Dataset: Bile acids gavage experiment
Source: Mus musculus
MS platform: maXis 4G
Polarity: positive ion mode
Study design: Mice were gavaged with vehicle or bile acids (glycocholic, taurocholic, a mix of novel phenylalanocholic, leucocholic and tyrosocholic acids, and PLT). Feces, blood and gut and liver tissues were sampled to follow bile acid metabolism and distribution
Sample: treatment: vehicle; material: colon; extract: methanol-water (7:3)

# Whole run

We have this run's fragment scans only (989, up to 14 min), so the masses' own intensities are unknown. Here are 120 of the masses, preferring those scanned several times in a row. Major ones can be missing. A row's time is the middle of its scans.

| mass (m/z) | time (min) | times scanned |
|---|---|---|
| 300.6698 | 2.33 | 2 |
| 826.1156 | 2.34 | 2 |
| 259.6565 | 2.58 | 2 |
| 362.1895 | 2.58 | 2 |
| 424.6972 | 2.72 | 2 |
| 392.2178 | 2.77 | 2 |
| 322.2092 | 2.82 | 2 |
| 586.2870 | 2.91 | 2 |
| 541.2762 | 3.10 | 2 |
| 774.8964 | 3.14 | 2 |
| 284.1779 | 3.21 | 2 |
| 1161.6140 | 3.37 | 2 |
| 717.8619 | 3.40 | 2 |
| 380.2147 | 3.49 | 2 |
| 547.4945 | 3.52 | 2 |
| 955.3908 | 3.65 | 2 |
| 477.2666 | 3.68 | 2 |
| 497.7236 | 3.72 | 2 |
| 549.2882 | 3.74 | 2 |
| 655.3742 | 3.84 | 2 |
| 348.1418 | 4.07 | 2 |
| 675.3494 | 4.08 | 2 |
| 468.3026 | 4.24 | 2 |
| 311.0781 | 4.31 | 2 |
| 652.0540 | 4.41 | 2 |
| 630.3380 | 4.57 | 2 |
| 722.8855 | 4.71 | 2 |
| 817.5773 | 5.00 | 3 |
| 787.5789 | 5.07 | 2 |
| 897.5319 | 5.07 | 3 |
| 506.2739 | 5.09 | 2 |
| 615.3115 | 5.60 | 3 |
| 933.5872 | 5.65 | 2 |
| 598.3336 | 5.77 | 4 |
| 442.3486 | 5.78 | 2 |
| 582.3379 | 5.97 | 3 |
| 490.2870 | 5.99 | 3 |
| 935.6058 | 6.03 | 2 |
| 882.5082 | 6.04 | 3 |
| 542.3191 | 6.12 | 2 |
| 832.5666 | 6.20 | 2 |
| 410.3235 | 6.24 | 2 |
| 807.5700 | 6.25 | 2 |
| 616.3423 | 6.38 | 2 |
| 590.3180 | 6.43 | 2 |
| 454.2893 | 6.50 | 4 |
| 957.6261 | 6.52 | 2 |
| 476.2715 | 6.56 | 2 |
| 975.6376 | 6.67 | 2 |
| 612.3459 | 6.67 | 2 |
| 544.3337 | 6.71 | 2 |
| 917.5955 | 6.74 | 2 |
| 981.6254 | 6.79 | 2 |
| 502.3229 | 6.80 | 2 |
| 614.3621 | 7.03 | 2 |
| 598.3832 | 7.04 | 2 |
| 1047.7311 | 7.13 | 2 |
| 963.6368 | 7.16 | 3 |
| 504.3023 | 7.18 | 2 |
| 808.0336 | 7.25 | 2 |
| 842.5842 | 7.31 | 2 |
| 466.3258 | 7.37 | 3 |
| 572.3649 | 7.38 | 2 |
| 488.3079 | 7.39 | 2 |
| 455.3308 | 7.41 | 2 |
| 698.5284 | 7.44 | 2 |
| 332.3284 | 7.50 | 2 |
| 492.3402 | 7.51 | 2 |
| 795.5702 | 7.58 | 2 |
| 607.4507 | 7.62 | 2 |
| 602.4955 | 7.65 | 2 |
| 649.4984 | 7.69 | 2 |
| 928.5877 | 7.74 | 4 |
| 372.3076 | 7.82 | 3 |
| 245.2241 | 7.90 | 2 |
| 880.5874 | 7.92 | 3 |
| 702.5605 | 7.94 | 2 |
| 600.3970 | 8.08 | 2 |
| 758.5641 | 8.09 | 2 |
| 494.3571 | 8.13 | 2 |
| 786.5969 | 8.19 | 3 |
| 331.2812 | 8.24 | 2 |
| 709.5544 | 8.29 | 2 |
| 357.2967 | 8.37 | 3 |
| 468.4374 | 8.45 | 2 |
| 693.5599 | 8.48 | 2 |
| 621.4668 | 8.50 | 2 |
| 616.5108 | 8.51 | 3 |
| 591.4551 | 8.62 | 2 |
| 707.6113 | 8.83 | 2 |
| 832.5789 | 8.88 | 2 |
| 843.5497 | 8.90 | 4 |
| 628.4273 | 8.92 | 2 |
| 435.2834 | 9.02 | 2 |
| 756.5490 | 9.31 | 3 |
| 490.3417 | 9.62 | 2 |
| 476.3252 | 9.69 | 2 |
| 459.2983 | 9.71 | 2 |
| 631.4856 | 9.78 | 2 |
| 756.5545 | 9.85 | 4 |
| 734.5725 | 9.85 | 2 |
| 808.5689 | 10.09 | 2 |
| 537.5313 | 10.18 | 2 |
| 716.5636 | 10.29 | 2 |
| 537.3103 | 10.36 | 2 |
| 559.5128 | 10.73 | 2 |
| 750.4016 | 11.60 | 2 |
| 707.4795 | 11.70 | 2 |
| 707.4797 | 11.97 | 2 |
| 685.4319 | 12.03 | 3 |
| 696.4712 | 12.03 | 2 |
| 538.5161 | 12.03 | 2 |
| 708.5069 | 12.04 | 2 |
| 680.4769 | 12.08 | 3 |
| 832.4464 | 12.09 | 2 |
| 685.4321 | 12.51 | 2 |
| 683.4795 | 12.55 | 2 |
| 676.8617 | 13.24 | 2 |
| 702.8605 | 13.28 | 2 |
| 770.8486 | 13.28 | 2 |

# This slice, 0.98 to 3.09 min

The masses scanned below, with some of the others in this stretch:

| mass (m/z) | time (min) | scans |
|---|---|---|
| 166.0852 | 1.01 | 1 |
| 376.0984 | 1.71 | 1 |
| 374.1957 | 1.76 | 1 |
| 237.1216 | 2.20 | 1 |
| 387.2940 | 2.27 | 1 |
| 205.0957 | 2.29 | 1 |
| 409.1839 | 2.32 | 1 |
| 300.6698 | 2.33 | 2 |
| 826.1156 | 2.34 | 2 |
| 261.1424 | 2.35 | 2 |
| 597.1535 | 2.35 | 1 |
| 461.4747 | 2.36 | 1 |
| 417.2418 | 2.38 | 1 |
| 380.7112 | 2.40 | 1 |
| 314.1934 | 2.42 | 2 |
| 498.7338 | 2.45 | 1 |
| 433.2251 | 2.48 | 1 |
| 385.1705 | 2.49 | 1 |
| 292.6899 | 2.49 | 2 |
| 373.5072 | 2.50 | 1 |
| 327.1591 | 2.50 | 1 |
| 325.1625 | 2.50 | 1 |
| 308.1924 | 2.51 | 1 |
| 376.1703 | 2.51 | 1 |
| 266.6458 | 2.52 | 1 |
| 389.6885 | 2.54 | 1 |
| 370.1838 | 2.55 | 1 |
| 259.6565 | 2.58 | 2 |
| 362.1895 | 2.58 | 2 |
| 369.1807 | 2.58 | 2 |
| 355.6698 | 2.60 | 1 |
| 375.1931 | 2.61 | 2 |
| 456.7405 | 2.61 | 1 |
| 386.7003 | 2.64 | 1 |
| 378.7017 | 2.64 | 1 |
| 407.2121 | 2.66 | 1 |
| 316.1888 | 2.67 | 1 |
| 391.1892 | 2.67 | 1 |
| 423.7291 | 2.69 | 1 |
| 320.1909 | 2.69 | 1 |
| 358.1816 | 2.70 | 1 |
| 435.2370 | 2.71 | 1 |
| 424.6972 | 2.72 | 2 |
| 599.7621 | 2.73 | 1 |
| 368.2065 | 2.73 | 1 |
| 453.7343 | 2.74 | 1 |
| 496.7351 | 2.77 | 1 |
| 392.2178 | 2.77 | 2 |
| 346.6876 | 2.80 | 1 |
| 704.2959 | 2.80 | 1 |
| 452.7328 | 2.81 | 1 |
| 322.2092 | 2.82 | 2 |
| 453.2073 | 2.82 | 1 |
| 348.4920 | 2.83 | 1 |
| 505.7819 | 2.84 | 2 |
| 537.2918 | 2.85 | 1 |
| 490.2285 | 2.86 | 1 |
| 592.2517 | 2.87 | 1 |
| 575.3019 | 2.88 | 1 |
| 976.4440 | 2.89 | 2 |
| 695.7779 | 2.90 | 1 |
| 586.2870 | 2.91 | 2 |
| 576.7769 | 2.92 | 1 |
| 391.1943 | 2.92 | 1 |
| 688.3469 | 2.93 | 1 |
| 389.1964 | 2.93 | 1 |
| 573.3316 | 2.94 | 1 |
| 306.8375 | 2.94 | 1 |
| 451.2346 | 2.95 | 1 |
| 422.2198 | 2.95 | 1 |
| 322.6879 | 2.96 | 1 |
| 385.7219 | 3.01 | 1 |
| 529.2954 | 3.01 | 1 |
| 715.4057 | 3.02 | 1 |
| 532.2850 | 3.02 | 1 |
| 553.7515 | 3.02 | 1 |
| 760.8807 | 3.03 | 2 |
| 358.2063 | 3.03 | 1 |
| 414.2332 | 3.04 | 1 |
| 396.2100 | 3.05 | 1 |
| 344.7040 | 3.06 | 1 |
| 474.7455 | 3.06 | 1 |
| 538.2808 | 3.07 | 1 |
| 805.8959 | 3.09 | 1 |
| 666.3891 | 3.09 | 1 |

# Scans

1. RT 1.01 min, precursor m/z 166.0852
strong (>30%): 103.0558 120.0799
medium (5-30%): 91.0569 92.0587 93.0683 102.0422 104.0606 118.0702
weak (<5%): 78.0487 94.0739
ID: Losses from the precursor: CH2O2 to 120.0799. Ion formula probably C9H12NO2+. A better scan would help confirm this. Much of the strong signal is not assigned to this ion.

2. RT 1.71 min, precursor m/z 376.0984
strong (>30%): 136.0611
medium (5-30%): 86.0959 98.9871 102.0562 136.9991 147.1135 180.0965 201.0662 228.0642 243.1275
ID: C12H19N5O7P+; most likely C12H18N5O7P as [M+H]+. No structure assigned. A better scan would help confirm this. (p = 0.78).
Candidates for C12H18N5O7P [M+H]+, with the chance of each:
  CCOP(=O)(O)OCC1OC(n2cnc3c(N)ncnc32)C(O)C1O (0.19)
  something else (0.81)

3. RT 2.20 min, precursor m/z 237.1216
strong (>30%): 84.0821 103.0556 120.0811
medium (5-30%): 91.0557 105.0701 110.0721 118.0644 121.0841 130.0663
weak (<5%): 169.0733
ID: C12H17N2O3+; most likely C12H16N2O3 as [M+H]+. No structure assigned.

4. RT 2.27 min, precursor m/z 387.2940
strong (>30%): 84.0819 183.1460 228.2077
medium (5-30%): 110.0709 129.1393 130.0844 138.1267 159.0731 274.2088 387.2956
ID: Ion formula probably C19H39N4O4+. A better scan would help confirm this.

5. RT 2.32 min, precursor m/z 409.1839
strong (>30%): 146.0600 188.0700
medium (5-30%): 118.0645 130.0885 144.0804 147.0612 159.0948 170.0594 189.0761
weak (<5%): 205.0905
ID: C22H25N4O4+; most likely C22H24N4O4 as [M+H]+. No structure assigned. A better scan would help confirm this. (p = 0.81)

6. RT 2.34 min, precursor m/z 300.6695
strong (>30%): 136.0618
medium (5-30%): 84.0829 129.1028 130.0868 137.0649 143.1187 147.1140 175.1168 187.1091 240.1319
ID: No annotation.

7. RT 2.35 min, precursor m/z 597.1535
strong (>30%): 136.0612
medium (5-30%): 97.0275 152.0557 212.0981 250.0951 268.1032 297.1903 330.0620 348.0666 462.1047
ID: Tentatively Nc1ncnc2c1ncn2C1OC(COP(=O)(O)OC2C(CO)OC(n3cnc4c(N)ncnc43)C2O)C(O)C1O or a related isomer (C20H25N10O10P, [M+H]+). (p = 0.50). Likely class: Purine nucleotides.
Candidates for C20H25N10O10P [M+H]+, with the chance of each:
  Nc1ncnc2c1ncn2C1OC(COP(=O)(O)OC2C(CO)OC(n3cnc4c(N)ncnc43)C2O)C(O)C1O (0.34)
  Nc1ncnc2c1ncn2C1OC(COP(=O)(O)OC2C(O)C(CO)OC2n2cnc3c(N)ncnc32)C(O)C1O (0.14)
  Nc1ncnc2c1ncn2C1OC(CO)C(OP(=O)(O)OC2C(CO)OC(n3cnc4c(N)ncnc43)C2O)C1O (0.05)
  Nc1ncnc2c1ncn2C1OC(COP(=O)(O)OCC2OC(n3cnc4c(N)ncnc43)C(O)C2O)C(O)C1O (0.03)
  something else (0.44)

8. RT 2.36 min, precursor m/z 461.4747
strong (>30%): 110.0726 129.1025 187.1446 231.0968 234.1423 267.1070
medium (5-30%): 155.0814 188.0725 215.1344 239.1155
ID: Fragments with one fitting formula: 129.1025 C6H13N2O+.

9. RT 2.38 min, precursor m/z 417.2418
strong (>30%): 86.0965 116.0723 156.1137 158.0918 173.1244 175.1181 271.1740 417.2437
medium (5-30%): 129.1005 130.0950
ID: C17H33N6O6+; most likely C17H32N6O6 as [M+H]+. No structure assigned. (p = 0.88)

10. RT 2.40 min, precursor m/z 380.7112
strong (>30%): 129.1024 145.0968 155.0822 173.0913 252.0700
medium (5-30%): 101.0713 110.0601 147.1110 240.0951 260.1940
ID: Fragments with one fitting formula: 173.0913 C7H13N2O3+, 145.0968 C6H13N2O2+, 129.1024 C6H13N2O+, 110.0601 C6H8NO+, 101.0713 C4H9N2O+.

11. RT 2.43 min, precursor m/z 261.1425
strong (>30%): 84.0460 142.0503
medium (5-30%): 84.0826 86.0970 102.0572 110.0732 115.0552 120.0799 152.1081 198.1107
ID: C11H21N2O5+; most likely C11H20N2O5 as [M+H]+. No structure assigned.

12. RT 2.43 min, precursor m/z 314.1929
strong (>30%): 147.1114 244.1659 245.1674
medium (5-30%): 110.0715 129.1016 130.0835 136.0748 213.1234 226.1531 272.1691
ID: No annotation.

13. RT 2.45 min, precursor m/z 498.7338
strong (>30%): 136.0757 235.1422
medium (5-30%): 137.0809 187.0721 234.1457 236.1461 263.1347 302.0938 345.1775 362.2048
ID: No confident match or formula.

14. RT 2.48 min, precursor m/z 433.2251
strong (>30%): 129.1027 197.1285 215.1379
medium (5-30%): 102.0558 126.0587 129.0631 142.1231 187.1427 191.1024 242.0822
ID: Fragments with one fitting formula: 142.1231 C8H16NO+, 129.1027 C6H13N2O+, 102.0558 C4H8NO2+.

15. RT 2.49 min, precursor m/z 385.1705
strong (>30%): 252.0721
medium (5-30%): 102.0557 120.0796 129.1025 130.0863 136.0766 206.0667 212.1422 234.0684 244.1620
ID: Fragments with one fitting formula: 136.0766 C8H10NO+, 130.0863 C6H12NO2+, 129.1025 C6H13N2O+, 102.0557 C4H8NO2+. Often a marker: 136.0766 (tyrosine immonium); isomers are possible.

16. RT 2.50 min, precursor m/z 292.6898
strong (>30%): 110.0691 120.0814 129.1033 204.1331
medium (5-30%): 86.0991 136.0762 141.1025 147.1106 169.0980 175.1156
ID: Unassigned.

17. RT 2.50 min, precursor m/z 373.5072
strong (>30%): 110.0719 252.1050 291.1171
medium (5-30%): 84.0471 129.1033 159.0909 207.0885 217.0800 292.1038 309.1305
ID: Fragments with one fitting formula: 159.0909 C10H11N2+. Often a marker: 159.0909 (tryptophan immonium); isomers are possible.

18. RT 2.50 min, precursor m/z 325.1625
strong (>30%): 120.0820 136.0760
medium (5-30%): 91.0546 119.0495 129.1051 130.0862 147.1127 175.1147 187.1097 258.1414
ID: Fragments with one fitting formula: 147.1127 C6H15N2O2+, 136.0760 C8H10NO+, 91.0546 C7H7+. Often a marker: 136.0760 (tyrosine immonium), 91.0546 (benzyl or tropylium); isomers are possible.

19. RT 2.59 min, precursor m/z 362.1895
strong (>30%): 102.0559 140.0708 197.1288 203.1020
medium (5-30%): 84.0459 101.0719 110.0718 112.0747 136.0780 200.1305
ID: C15H28N3O7+; most likely C15H27N3O7 as [M+H]+. No structure assigned. (p = 0.90).
Candidates for C15H27N3O7 [M+H]+, with the chance of each:
  Thr-Glu-Leu, CC(C)CC(NC(=O)C(CCC(=O)O)NC(=O)C(N)C(C)O)C(=O)O (0.16)
  Thr-Glu-Ile, CCC(C)C(NC(=O)C(CCC(=O)O)NC(=O)C(N)C(C)O)C(=O)O (0.14)
  something else (0.70)

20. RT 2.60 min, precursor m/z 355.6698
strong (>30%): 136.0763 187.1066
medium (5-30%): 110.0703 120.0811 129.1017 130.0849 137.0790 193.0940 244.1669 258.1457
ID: Fragments with one fitting formula: 136.0763 C8H10NO+, 120.0811 C8H10N+. Often a marker: 136.0763 (tyrosine immonium), 120.0811 (phenylalanine immonium); isomers are possible.

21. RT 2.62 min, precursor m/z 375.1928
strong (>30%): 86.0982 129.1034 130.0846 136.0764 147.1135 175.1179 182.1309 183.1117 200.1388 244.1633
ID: Fragments with one fitting formula: 136.0764 C8H10NO+. Often a marker: 136.0764 (tyrosine immonium); isomers are possible.

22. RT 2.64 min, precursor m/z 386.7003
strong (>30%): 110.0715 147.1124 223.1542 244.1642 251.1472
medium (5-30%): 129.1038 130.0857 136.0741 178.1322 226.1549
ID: Fragments with one fitting formula: 147.1124 C6H15N2O2+.

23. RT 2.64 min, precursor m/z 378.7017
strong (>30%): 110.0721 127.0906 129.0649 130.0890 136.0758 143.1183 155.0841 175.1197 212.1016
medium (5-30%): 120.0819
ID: Fragments with one fitting formula: 143.1183 C7H15N2O+, 136.0758 C8H10NO+. Often a marker: 136.0758 (tyrosine immonium); isomers are possible.

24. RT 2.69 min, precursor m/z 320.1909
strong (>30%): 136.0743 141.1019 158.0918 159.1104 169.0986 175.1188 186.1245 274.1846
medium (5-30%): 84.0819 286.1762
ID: Fragments with one fitting formula: 158.0918 C6H12N3O2+.

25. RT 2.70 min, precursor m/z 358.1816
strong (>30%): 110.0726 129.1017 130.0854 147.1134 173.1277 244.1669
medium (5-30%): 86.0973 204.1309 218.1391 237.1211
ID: Fragments with one fitting formula: 86.0973 C5H12N+. Often a marker: 86.0973 (leucine or isoleucine immonium); isomers are possible.

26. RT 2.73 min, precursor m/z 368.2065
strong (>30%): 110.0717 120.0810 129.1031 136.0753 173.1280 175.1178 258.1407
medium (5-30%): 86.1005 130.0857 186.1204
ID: Fragments with one fitting formula: 129.1031 C6H13N2O+, 120.0810 C8H10N+. Often a marker: 120.0810 (phenylalanine immonium); isomers are possible.

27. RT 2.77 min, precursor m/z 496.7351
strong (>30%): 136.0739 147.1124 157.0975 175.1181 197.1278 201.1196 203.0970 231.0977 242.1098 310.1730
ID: Fragments with one fitting formula: 147.1124 C6H15N2O2+.

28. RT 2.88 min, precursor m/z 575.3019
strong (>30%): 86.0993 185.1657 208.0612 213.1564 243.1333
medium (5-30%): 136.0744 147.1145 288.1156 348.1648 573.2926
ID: No confident match or formula.

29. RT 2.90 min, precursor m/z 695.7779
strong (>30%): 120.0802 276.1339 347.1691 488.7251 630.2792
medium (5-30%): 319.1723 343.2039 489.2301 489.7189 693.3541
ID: Fragments with one fitting formula: 120.0802 C8H10N+. Often a marker: 120.0802 (phenylalanine immonium); isomers are possible.

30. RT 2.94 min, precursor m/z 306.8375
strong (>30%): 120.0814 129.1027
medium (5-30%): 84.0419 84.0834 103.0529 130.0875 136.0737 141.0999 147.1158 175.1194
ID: Unassigned.

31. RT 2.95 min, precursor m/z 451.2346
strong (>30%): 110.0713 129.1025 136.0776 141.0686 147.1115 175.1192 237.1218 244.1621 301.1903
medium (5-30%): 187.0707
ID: Fragments with one fitting formula: 129.1025 C6H13N2O+, 110.0713 C5H8N3+. Often a marker: 110.0713 (histidine immonium); isomers are possible.

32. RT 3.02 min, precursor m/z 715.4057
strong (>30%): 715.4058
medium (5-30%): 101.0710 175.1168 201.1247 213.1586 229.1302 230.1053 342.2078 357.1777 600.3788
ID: Fragments with one fitting formula: 101.0710 C4H9N2O+.

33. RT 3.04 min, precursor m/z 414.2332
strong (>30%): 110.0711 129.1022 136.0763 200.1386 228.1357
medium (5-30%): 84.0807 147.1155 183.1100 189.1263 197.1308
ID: Fragments with one fitting formula: 136.0763 C8H10NO+, 110.0711 C5H8N3+, 84.0807 C5H10N+. Often a marker: 136.0763 (tyrosine immonium), 110.0711 (histidine immonium), 84.0807 (lysine or pipecolate immonium); isomers are possible.

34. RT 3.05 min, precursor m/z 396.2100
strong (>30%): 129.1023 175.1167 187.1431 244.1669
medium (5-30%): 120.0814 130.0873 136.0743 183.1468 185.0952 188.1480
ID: Ion formula probably C19H30N3O6+. (p = 0.52).
Candidates for C19H29N3O6 [M+H]+, with the chance of each:
  Thr-Ile-Tyr, CCC(C)C(NC(=O)C(N)C(C)O)C(=O)NC(Cc1ccc(O)cc1)C(=O)O (0.13)
  CC(C)(C)OC(=O)NC(Cc1ccc(O)cc1)C(=O)NC(CCCN)C(=O)O (0.04)
  Leu-Thr-Tyr, CC(C)CC(N)C(=O)NC(C(=O)NC(Cc1ccc(O)cc1)C(=O)O)C(C)O (0.04)
  something else (0.79)

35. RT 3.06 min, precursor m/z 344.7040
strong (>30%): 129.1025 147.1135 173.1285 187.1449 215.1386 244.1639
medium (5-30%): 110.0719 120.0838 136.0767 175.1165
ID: Fragments with one fitting formula: 129.1025 C6H13N2O+.

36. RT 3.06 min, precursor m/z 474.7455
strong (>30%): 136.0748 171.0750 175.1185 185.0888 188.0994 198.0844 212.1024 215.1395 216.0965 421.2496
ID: Unassigned.

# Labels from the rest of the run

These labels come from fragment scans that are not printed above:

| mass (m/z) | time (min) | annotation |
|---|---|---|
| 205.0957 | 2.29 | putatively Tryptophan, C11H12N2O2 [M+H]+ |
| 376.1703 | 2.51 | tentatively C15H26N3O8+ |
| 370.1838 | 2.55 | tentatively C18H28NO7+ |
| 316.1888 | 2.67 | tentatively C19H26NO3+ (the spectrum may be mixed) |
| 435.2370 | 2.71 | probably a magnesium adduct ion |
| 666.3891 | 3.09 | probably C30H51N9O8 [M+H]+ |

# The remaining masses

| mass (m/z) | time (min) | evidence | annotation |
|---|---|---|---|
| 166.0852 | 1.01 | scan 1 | tentatively C9H12NO2+ (the spectrum may be mixed) |
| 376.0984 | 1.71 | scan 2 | probably C12H18N5O7P [M+H]+ |
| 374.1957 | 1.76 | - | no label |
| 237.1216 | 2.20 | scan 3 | probably C12H16N2O3 [M+H]+ |
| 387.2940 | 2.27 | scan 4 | tentatively C19H39N4O4+ |
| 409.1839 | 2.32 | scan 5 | probably C22H24N4O4 [M+H]+ |
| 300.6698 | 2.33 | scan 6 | no label |
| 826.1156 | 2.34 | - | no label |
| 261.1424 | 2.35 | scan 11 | probably C11H20N2O5 [M+H]+ |
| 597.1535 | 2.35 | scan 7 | tentatively Nc1ncnc2c1ncn2C1OC(COP(=O)(O)OC2C(CO)OC(n3cnc4c(N)ncnc43)C2O)C(O)C1O or an isomer, C20H25N10O10P [M+H]+ |
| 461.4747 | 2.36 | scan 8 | no label |
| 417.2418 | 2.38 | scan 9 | probably C17H32N6O6 [M+H]+ |
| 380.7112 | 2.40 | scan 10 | no label |
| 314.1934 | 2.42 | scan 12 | no label |
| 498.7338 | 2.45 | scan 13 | no label |
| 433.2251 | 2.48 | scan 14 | no label |
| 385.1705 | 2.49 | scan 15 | no label |
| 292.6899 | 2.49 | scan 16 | no label |
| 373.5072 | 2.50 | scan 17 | no label |
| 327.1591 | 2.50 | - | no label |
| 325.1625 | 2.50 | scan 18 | no label |
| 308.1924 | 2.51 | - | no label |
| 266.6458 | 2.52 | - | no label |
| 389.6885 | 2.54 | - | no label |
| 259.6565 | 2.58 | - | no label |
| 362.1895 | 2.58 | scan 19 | probably C15H27N3O7 [M+H]+ |
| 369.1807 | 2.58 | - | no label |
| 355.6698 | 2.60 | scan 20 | no label |
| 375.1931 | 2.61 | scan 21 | no label |
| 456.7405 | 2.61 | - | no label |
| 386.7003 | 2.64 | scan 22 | no label |
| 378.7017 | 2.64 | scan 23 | no label |
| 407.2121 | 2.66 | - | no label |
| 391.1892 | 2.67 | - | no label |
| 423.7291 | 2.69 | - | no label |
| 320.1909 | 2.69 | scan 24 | no label |
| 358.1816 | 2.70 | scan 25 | no label |
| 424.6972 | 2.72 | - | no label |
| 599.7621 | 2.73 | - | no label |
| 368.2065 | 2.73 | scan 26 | no label |
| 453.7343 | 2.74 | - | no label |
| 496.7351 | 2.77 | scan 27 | no label |
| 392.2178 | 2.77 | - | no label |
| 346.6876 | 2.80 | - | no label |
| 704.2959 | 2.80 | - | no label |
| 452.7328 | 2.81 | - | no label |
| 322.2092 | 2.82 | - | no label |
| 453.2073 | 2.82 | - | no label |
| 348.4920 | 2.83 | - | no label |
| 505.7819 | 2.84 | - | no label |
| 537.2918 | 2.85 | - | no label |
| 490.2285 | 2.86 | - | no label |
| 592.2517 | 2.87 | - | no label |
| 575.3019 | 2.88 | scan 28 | no label |
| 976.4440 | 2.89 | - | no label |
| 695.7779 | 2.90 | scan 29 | no label |
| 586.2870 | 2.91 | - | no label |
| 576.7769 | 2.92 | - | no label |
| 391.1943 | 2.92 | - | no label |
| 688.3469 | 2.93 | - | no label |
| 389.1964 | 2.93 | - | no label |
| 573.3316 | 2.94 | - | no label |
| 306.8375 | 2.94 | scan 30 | no label |
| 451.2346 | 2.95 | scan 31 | no label |
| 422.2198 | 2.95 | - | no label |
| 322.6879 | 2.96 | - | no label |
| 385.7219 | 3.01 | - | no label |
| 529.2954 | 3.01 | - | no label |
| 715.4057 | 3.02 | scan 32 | no label |
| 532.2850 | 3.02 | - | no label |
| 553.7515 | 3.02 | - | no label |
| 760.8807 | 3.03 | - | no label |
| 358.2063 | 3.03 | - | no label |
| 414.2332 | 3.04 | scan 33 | no label |
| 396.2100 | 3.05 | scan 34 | tentatively C19H30N3O6+ |
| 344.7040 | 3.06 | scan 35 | no label |
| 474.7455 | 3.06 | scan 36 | no label |
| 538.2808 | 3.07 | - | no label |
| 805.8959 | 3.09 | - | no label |